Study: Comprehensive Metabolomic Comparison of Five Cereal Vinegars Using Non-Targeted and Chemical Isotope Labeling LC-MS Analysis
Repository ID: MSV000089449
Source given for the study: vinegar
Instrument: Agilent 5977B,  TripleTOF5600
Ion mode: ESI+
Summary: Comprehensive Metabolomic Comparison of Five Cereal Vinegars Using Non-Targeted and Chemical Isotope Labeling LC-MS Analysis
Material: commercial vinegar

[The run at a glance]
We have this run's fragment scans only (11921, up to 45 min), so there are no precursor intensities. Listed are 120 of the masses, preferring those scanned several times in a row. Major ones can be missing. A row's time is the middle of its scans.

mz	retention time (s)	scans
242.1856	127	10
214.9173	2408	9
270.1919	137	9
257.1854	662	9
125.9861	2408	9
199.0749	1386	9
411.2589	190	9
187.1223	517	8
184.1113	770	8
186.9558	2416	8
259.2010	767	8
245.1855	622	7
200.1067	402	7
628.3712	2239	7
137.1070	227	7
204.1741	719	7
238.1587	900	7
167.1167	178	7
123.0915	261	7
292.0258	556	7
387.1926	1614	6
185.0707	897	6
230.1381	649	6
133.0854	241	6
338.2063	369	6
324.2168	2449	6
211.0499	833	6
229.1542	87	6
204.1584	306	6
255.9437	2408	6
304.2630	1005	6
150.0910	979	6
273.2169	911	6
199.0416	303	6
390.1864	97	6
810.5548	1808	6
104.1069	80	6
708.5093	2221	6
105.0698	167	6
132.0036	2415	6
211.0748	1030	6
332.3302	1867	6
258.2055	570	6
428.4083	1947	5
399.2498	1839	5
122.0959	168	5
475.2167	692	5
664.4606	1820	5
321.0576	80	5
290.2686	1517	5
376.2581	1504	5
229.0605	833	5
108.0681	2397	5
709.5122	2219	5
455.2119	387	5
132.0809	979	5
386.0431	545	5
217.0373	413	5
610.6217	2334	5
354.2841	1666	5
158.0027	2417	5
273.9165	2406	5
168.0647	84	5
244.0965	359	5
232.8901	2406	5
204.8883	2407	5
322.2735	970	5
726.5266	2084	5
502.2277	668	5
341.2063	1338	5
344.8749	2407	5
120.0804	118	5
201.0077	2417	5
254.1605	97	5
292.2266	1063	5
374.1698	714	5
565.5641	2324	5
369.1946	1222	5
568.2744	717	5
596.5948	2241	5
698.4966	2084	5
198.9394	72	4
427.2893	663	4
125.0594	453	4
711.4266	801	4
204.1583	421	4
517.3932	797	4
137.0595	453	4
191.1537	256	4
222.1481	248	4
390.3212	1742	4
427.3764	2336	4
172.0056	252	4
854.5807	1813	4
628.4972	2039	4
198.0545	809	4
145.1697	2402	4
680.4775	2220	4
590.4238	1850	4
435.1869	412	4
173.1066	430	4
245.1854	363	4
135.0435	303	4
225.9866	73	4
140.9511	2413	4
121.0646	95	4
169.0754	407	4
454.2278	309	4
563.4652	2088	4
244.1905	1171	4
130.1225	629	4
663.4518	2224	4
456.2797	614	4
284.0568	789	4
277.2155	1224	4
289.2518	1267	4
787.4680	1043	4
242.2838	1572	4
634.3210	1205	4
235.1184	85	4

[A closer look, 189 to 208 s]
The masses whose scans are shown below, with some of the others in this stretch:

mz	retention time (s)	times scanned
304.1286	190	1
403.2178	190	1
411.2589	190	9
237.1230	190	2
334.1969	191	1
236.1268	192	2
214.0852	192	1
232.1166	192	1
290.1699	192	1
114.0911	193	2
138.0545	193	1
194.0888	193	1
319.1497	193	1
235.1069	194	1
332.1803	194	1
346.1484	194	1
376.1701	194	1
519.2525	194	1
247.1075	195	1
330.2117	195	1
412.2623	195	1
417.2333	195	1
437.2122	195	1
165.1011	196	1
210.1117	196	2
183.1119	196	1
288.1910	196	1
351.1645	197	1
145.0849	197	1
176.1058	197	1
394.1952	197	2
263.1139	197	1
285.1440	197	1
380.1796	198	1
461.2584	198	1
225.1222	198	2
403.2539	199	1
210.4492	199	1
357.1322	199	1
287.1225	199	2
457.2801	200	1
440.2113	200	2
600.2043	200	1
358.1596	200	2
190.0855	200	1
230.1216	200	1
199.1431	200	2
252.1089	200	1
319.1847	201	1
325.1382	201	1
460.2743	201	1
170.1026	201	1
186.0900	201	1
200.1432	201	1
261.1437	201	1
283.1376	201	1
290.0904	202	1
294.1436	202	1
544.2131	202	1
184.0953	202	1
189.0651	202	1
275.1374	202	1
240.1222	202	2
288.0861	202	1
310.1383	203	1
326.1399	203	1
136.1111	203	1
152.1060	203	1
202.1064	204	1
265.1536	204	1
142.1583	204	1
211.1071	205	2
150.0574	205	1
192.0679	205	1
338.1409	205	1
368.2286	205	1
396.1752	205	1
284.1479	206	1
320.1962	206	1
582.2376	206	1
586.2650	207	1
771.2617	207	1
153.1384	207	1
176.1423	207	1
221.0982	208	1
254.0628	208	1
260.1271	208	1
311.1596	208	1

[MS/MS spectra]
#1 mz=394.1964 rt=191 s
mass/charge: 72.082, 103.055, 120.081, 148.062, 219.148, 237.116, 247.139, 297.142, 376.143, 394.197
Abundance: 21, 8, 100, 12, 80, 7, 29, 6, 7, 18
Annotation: [M+H]+ of C19H27N3O6; a weak lead is Val-Phe-Glu, CC(C)C(N)C(=O)NC(Cc1ccccc1)C(=O)NC(CCC(=O)O)C(=O)O or something close to it. Confidence 0.66.
Peaks: 72.082 C4H10N+; 103.055 C8H7+; 120.081 C8H10N+; 148.062 C8H8N2O+•; 394.197 C19H28N3O6+ precursor

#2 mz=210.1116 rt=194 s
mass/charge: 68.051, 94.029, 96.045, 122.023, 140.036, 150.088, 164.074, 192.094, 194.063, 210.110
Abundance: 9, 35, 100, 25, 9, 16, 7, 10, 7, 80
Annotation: Tentative formulas, best first: C11H16NO3+, score 0.63. Top candidate: [M+H]+ of C11H15NO3. Under C11H16NO3+: fragments: 122.023 C6H4NO2+, 96.045 C5H6NO+, 94.029 C5H4NO+, 68.051 C4H6N+.

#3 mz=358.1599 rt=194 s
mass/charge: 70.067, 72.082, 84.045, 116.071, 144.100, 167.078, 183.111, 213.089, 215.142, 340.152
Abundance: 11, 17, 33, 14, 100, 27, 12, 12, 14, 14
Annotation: The ion is C15H24N3O7+.

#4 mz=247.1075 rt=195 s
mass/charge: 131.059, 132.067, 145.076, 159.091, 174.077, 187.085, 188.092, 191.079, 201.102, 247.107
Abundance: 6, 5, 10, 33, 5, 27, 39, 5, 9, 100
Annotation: Precursor loses CH2O2 to 201.102.

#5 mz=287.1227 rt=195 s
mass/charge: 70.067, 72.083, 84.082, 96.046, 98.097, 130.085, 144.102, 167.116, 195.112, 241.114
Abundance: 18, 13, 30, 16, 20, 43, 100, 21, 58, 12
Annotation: By mass alone: 98.097 C6H12N+, 84.082 C5H10N+. Commonly read as 84.082 (lysine or pipecolate immonium), though other structures fit.

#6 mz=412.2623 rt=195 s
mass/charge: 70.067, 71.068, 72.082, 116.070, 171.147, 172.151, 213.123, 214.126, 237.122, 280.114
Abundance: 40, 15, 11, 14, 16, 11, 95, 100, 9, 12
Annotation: The ion is C20H35N4O5+. What was isolated is the M+1 isotope of that ion.

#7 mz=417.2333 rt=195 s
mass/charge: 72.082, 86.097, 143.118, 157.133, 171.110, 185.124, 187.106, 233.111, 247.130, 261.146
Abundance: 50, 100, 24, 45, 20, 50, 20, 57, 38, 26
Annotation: By mass alone: 86.097 C5H12N+. Commonly read as 86.097 (leucine or isoleucine immonium), though other structures fit.

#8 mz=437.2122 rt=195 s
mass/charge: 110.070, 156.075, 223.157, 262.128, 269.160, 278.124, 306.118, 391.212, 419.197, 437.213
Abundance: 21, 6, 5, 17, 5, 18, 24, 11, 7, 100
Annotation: Likely formula C19H28N6O6 ([M+H]+, ion C19H29N6O6+). Confidence 0.82.
Peaks: 262.128 C11H20NO6+; 269.160 C12H21N4O3+; 278.124 C12H16N5O3+; 306.118 C13H16N5O4+; 437.213 C19H29N6O6+ precursor
Possible structures for C19H28N6O6 [M+H]+ (probability): 11% CC(C)CC(NC(=O)C(Cc1cnc[nH]1)NC(=O)CNC(=O)C1CCC(=O)N1)C(=O)O (in silico); 89% not listed

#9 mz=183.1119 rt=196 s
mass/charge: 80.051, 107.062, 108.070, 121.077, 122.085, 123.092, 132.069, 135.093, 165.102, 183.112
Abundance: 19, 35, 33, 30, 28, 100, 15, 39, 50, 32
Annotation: The ion is C9H15N2O2+. Confidence 0.99. Likely class: Diazines. May be an in-source fragment.
Peaks: 121.077 C7H9N2+ loss of C2H6O2; 122.085 C7H10N2+•; 123.092 C7H11N2+ loss of C2H4O2; 132.069 C8H8N2+•; 135.093 C8H11N2+ loss of CH4O2; 165.102 C9H13N2O+ loss of H2O; 183.112 C9H15N2O2+ precursor

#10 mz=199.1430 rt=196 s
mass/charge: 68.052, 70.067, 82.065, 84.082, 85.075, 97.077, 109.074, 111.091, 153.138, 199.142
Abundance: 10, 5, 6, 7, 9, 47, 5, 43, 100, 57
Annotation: Precursor loses CH2O2 to 153.138. Tentative formulas, best first: C10H19N2O2+, score 0.91. Under C10H19N2O2+: fragment formulas: 153.138 C9H17N2+, 111.091 C6H11N2+, 97.077 C5H9N2+, 84.082 C5H10N+, 82.065 C5H8N+.

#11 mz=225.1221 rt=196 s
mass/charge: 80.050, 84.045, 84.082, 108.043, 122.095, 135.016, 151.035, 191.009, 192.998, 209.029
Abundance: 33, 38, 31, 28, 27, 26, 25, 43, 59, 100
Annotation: The ion is C11H17N2O3+. A better scan would help confirm this. Much of the strong signal is not assigned to this ion.

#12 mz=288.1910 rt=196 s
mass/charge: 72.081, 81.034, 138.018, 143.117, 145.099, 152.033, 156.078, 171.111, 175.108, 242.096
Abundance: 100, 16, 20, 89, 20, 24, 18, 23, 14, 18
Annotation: Best ion formula, uncertain: C13H26N3O4+. Confidence 0.54.
Peaks: 72.081 C4H10N+; 81.034 C5H5O+; 138.018 C6H4NO3+; 143.117 C7H15N2O+; 175.108 C7H15N2O3+
Possible structures for C13H25N3O4 [M+H]+ (probability): 9% Ala-Val-Val, CC(N)C(=O)NC(C(=O)NC(C(=O)O)C(C)C)C(C)C; 7% Val-Ala-Val, CC(NC(=O)C(N)C(C)C)C(=O)NC(C(=O)O)C(C)C; 5% Gly-Leu-Val, CC(C)CC(NC(=O)CN)C(=O)NC(C(=O)O)C(C)C; 79% not listed

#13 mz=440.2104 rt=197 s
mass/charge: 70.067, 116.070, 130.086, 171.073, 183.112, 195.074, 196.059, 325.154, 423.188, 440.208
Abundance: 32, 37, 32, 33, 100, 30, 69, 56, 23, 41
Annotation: Likely formula C19H29N5O7 ([M+H]+, ion C19H30N5O7+). Confidence 0.96.
Peaks: 130.086 C6H12NO2+; 423.188 C19H27N4O7+ loss of NH3
Possible structures for C19H29N5O7 [M+H]+ (probability): 10% CC(C)C(NC(=O)C1CCC(=O)N1)C(=O)NC(CC(N)=O)C(=O)N1CCCC1C(=O)O (in silico); 90% not listed

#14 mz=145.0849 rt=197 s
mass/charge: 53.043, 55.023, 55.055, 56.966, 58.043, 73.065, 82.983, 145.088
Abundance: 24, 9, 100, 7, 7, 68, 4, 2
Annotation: Best ion formula, uncertain: C7H13O3+. The call may need more than this one scan.

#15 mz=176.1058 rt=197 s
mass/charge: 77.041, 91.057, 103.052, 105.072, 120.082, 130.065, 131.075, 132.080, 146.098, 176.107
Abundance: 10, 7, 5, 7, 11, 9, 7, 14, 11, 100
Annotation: Likely formula C11H13NO ([M+H]+, ion C11H14NO+).

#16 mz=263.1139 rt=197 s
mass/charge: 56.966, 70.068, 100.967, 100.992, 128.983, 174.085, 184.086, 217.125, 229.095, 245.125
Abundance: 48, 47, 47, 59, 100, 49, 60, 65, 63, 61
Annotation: Unknown.

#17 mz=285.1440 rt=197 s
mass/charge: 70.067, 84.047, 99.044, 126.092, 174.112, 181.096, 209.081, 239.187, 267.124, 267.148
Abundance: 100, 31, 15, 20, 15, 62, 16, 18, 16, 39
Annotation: Best ion formula, uncertain: C13H21N2O5+.

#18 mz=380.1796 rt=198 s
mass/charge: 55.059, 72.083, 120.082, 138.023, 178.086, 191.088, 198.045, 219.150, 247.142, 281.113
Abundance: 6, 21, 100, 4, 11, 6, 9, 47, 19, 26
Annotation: [M+H]+ of C18H25N3O6; a weak lead is Val-Phe-Asp, CC(C)C(N)C(=O)NC(Cc1ccccc1)C(=O)NC(CC(=O)O)C(=O)O or something close to it. Confidence 0.59.
Peaks: 120.082 C8H10N+; 178.086 C10H12NO2+; 219.150 C13H19N2O+; 281.113 C13H17N2O5+ loss of C5H9NO

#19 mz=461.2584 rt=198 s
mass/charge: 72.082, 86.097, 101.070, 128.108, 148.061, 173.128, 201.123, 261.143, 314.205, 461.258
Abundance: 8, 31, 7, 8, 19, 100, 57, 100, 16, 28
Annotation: Likely formula C20H36N4O8 ([M+H]+, ion C20H37N4O8+). Confidence 0.98.
Peaks: 86.097 C5H12N+; 101.070 C4H9N2O+; 128.108 C7H14NO+; 148.061 C5H10NO4+; 173.128 C8H17N2O2+; 201.123 C9H17N2O3+; 261.143 C11H21N2O5+; 461.258 C20H37N4O8+ precursor

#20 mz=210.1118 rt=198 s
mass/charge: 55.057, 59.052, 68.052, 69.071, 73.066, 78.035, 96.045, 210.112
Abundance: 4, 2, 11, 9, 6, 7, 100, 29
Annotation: Best ion formula, uncertain: C11H16NO3+. Confidence 0.58.
Peaks: 78.035 C5H4N+; 96.045 C5H6NO+; 210.112 C11H16NO3+ precursor
Possible structures for C11H15NO3 [M+H]+ (probability): 11% 6-(4-oxo-1-pyridinyl)hexanoic acid, O=C(O)CCCCCn1ccc(=O)cc1; 5% 6-pyridin-3-yloxyhexanoic acid, O=C(O)CCCCCOc1cccnc1; 84% not listed

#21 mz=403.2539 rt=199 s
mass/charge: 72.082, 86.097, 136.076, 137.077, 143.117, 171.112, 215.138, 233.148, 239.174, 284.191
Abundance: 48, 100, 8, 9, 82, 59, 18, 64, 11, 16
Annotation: Likely formula C18H34N4O6 ([M+H]+, ion C18H35N4O6+). Confidence 0.96.
Peaks: 72.082 C4H10N+; 86.097 C5H12N+; 136.076 C8H10NO+; 143.117 C7H15N2O+; 171.112 C8H15N2O2+; 215.138 C10H19N2O3+; 239.174 C13H23N2O2+

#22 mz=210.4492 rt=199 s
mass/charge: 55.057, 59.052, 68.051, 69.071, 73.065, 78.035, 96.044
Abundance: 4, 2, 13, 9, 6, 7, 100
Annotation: Unknown.

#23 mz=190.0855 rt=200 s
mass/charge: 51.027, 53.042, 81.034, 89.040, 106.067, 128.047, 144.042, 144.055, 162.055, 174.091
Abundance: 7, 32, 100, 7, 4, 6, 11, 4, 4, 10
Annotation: The ion is C11H12NO2+. Confidence 0.98.
Peaks: 81.034 C5H5O+; 89.040 C7H5+

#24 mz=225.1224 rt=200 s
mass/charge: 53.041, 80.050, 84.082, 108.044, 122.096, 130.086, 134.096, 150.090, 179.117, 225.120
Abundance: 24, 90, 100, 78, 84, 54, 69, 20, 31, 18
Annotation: Likely formula C11H16N2O3 ([M+H]+, ion C11H17N2O3+). Confidence 0.99.
Peaks: 80.050 C5H6N+; 84.082 C5H10N+; 108.044 C6H6NO+; 122.096 C8H12N+; 130.086 C6H12NO2+ loss of C5H5NO; 134.096 C9H12N+ loss of C2H5NO3; 150.090 C9H12NO+ loss of C2H5NO2; 179.117 C10H15N2O+ loss of CH2O2

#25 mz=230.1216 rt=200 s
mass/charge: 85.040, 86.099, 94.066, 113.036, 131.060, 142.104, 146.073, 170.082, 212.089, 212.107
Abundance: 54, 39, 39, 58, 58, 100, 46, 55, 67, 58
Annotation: By mass alone: 94.066 C6H8N+.

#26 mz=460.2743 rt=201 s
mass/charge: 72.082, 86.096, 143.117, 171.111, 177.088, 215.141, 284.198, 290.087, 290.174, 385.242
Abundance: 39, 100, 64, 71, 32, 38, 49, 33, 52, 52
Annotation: Best ion formula, uncertain: C20H38N5O7+. Confidence 0.55.
Peaks: 72.082 C4H10N+; 86.096 C5H12N+; 177.088 C6H13N2O4+; 215.141 C13H17N3+•; 284.198 C14H26N3O3+; 290.087 C9H14N4O7+•; 290.174 C17H24NO3+

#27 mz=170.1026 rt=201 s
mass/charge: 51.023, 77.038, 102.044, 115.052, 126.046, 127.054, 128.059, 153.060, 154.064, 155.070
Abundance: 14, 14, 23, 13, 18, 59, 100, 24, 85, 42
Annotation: No confident match or formula.

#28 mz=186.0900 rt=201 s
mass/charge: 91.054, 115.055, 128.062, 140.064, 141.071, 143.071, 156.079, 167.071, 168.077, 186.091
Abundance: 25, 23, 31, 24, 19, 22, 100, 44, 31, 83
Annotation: Best ion formula, uncertain: C12H12NO+. The call may need more than this one scan.

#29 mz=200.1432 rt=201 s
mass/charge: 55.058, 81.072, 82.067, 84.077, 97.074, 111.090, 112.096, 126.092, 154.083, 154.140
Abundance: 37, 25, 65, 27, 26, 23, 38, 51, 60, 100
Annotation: Not annotated.

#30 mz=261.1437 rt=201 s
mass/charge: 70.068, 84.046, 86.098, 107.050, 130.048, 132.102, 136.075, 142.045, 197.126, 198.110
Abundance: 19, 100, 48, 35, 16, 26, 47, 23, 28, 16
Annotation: The ion is C11H21N2O5+.

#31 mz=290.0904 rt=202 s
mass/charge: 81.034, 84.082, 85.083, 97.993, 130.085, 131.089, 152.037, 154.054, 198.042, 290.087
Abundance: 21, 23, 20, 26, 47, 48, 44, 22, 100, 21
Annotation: By mass alone: 84.082 C5H10N+, 81.034 C5H5O+. Commonly read as 84.082 (lysine or pipecolate immonium), though other structures fit.

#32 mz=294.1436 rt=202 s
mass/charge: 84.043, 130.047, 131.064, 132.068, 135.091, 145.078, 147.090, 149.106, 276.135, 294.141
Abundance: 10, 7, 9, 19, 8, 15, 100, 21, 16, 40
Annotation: Best ion formula, uncertain: C14H20N3O4+. Confidence 0.58.
Peaks: 84.043 C4H6NO+; 132.068 C8H8N2+•; 135.091 C8H11N2+; 149.106 C9H13N2+; 276.135 C14H18N3O3+ loss of H2O

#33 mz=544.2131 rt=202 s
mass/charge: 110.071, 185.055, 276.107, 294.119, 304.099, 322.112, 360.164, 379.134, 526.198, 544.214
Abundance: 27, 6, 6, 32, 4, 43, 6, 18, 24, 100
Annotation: Likely formula C24H29N7O8 ([M+H]+, ion C24H30N7O8+). Confidence 0.86.
Peaks: 110.071 C5H8N3+; 379.134 C15H19N6O6+; 544.214 C24H30N7O8+ precursor

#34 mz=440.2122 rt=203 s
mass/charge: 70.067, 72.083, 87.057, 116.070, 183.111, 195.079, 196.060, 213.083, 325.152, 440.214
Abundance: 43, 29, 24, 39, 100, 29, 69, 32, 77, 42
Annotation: Best ion formula, uncertain: C19H30N5O7+. Confidence 0.79.
Peaks: 116.070 C5H10NO2+; 183.111 C7H13N5O+•; 195.079 C12H9N3+•; 196.060 C9H10NO4+; 213.083 C4H13N4O6+; 325.152 C14H21N4O5+; 440.214 C19H30N5O7+ precursor
Possible structures for C19H29N5O7 [M+H]+ (probability): 10% CC(C)C(NC(=O)C1CCC(=O)N1)C(=O)NC(CC(N)=O)C(=O)N1CCCC1C(=O)O (in silico); 90% not listed

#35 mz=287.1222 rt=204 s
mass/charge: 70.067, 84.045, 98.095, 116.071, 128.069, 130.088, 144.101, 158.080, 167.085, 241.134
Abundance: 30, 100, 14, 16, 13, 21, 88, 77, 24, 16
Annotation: Best ion formula, uncertain: C12H19N2O6+. A better scan would help confirm this.

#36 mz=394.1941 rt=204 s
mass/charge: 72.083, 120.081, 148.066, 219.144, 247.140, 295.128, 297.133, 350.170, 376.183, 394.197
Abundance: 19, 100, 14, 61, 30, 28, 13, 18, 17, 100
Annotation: Best ion formula, uncertain: C17H29N3NaO6+. This ion alone may not settle the call. Confidence 0.74.
Peaks: 120.081 C8H10N+; 247.140 C12H20N2NaO2+; 376.183 C17H27N3NaO5+ loss of H2O; 394.197 C17H29N3NaO6+ precursor

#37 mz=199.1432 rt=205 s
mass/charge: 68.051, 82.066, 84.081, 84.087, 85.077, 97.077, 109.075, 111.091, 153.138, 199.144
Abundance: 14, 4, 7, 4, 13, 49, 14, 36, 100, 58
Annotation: Likely formula C10H18N2O2 ([M+H]+, ion C10H19N2O2+). Confidence 0.98.
Peaks: 84.081 C5H10N+; 85.077 C4H9N2+; 97.077 C5H9N2+; 109.075 C6H9N2+ loss of C4H10O2; 111.091 C6H11N2+ loss of C4H8O2; 153.138 C9H17N2+ loss of CH2O2; 199.144 C10H19N2O2+ precursor
Possible structures for C10H18N2O2 [M+H]+ (probability): 37% 2-(3-cyanopropylamino)-4-methylpentanoic acid, CC(C)CC(NCCCC#N)C(=O)O; 23% 2-(3,4-dihydro-2H-pyrrol-5-ylamino)-4-methylpentanoic acid, CC(C)CC(NC1=NCCC1)C(=O)O; 40% not listed

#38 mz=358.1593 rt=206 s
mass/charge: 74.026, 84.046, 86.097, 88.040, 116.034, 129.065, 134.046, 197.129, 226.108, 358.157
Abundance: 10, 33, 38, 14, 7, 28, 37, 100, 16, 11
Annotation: Likely formula C15H23N3O7 ([M+H]+, ion C15H24N3O7+). Confidence 0.75.
Peaks: 86.097 C5H12N+; 88.040 C3H6NO2+; 116.034 C4H6NO3+; 129.065 C5H9N2O2+; 134.046 C4H8NO4+; 197.129 C10H17N2O2+; 226.108 C11H16NO4+; 358.157 C15H24N3O7+ precursor

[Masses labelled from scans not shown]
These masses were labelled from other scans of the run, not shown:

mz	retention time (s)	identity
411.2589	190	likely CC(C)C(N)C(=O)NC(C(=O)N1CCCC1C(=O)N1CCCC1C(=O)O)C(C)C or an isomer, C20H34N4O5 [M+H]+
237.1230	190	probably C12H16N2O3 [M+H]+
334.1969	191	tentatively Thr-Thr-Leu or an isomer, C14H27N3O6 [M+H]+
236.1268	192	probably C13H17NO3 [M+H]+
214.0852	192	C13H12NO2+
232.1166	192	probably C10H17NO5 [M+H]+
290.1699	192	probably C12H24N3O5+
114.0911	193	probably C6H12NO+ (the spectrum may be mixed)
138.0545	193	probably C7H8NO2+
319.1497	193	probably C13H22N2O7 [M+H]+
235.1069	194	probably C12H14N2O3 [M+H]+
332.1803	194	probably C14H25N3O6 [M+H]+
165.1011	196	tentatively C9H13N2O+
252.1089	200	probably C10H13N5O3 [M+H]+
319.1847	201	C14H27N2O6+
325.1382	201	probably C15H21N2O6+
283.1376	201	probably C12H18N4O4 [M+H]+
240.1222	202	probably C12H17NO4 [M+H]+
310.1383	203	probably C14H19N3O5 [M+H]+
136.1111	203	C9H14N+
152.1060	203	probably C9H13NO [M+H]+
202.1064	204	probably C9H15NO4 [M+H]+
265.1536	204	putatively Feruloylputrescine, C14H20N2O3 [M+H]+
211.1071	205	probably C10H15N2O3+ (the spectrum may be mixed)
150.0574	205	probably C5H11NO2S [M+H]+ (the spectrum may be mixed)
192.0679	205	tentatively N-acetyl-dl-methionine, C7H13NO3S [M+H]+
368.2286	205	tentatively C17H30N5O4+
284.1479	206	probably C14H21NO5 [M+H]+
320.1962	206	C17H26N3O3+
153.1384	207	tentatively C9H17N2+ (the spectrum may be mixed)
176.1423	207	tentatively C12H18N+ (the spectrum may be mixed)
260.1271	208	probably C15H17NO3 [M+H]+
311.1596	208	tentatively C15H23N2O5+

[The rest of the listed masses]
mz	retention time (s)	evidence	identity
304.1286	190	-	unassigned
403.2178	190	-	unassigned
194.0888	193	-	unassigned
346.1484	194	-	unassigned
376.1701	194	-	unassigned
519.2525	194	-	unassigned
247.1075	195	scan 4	unassigned
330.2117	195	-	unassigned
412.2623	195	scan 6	perhaps an isotope peak of C20H35N4O5+
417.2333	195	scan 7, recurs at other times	unassigned (perhaps background, or a peak's tail)
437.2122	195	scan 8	probably C19H28N6O6 [M+H]+
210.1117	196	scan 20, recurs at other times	tentatively C11H16NO3+ (perhaps background, or a peak's tail)
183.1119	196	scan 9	C9H15N2O2+
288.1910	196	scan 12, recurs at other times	tentatively C13H26N3O4+ (perhaps background, or a peak's tail)
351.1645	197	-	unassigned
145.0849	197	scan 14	tentatively C7H13O3+
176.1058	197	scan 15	probably C11H13NO [M+H]+
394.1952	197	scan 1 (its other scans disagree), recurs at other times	tentatively Val-Phe-Glu or an isomer, C19H27N3O6 [M+H]+ (perhaps background, or a peak's tail)
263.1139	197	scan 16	unassigned
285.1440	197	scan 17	tentatively C13H21N2O5+
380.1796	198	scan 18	tentatively Val-Phe-Asp or an isomer, C18H25N3O6 [M+H]+
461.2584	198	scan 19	probably C20H36N4O8 [M+H]+
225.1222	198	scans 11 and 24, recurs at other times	probably C11H16N2O3 [M+H]+ (perhaps background, or a peak's tail)
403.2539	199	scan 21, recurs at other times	probably C18H34N4O6 [M+H]+ (perhaps background, or a peak's tail)
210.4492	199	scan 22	unassigned
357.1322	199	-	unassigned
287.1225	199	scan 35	tentatively C12H19N2O6+
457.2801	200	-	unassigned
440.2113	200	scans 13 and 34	probably C19H29N5O7 [M+H]+
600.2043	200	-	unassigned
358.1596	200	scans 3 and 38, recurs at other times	probably C15H23N3O7 [M+H]+ (perhaps background, or a peak's tail)
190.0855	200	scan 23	C11H12NO2+
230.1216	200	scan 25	unassigned
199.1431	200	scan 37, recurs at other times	probably C10H18N2O2 [M+H]+ (perhaps background, or a peak's tail)
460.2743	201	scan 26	tentatively C20H38N5O7+
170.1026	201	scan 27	unassigned
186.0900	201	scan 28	tentatively C12H12NO+
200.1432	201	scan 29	unassigned
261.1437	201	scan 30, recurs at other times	probably C11H21N2O5+ (perhaps background, or a peak's tail)
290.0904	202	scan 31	unassigned
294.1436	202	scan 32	tentatively C14H20N3O4+
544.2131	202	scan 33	probably C24H29N7O8 [M+H]+
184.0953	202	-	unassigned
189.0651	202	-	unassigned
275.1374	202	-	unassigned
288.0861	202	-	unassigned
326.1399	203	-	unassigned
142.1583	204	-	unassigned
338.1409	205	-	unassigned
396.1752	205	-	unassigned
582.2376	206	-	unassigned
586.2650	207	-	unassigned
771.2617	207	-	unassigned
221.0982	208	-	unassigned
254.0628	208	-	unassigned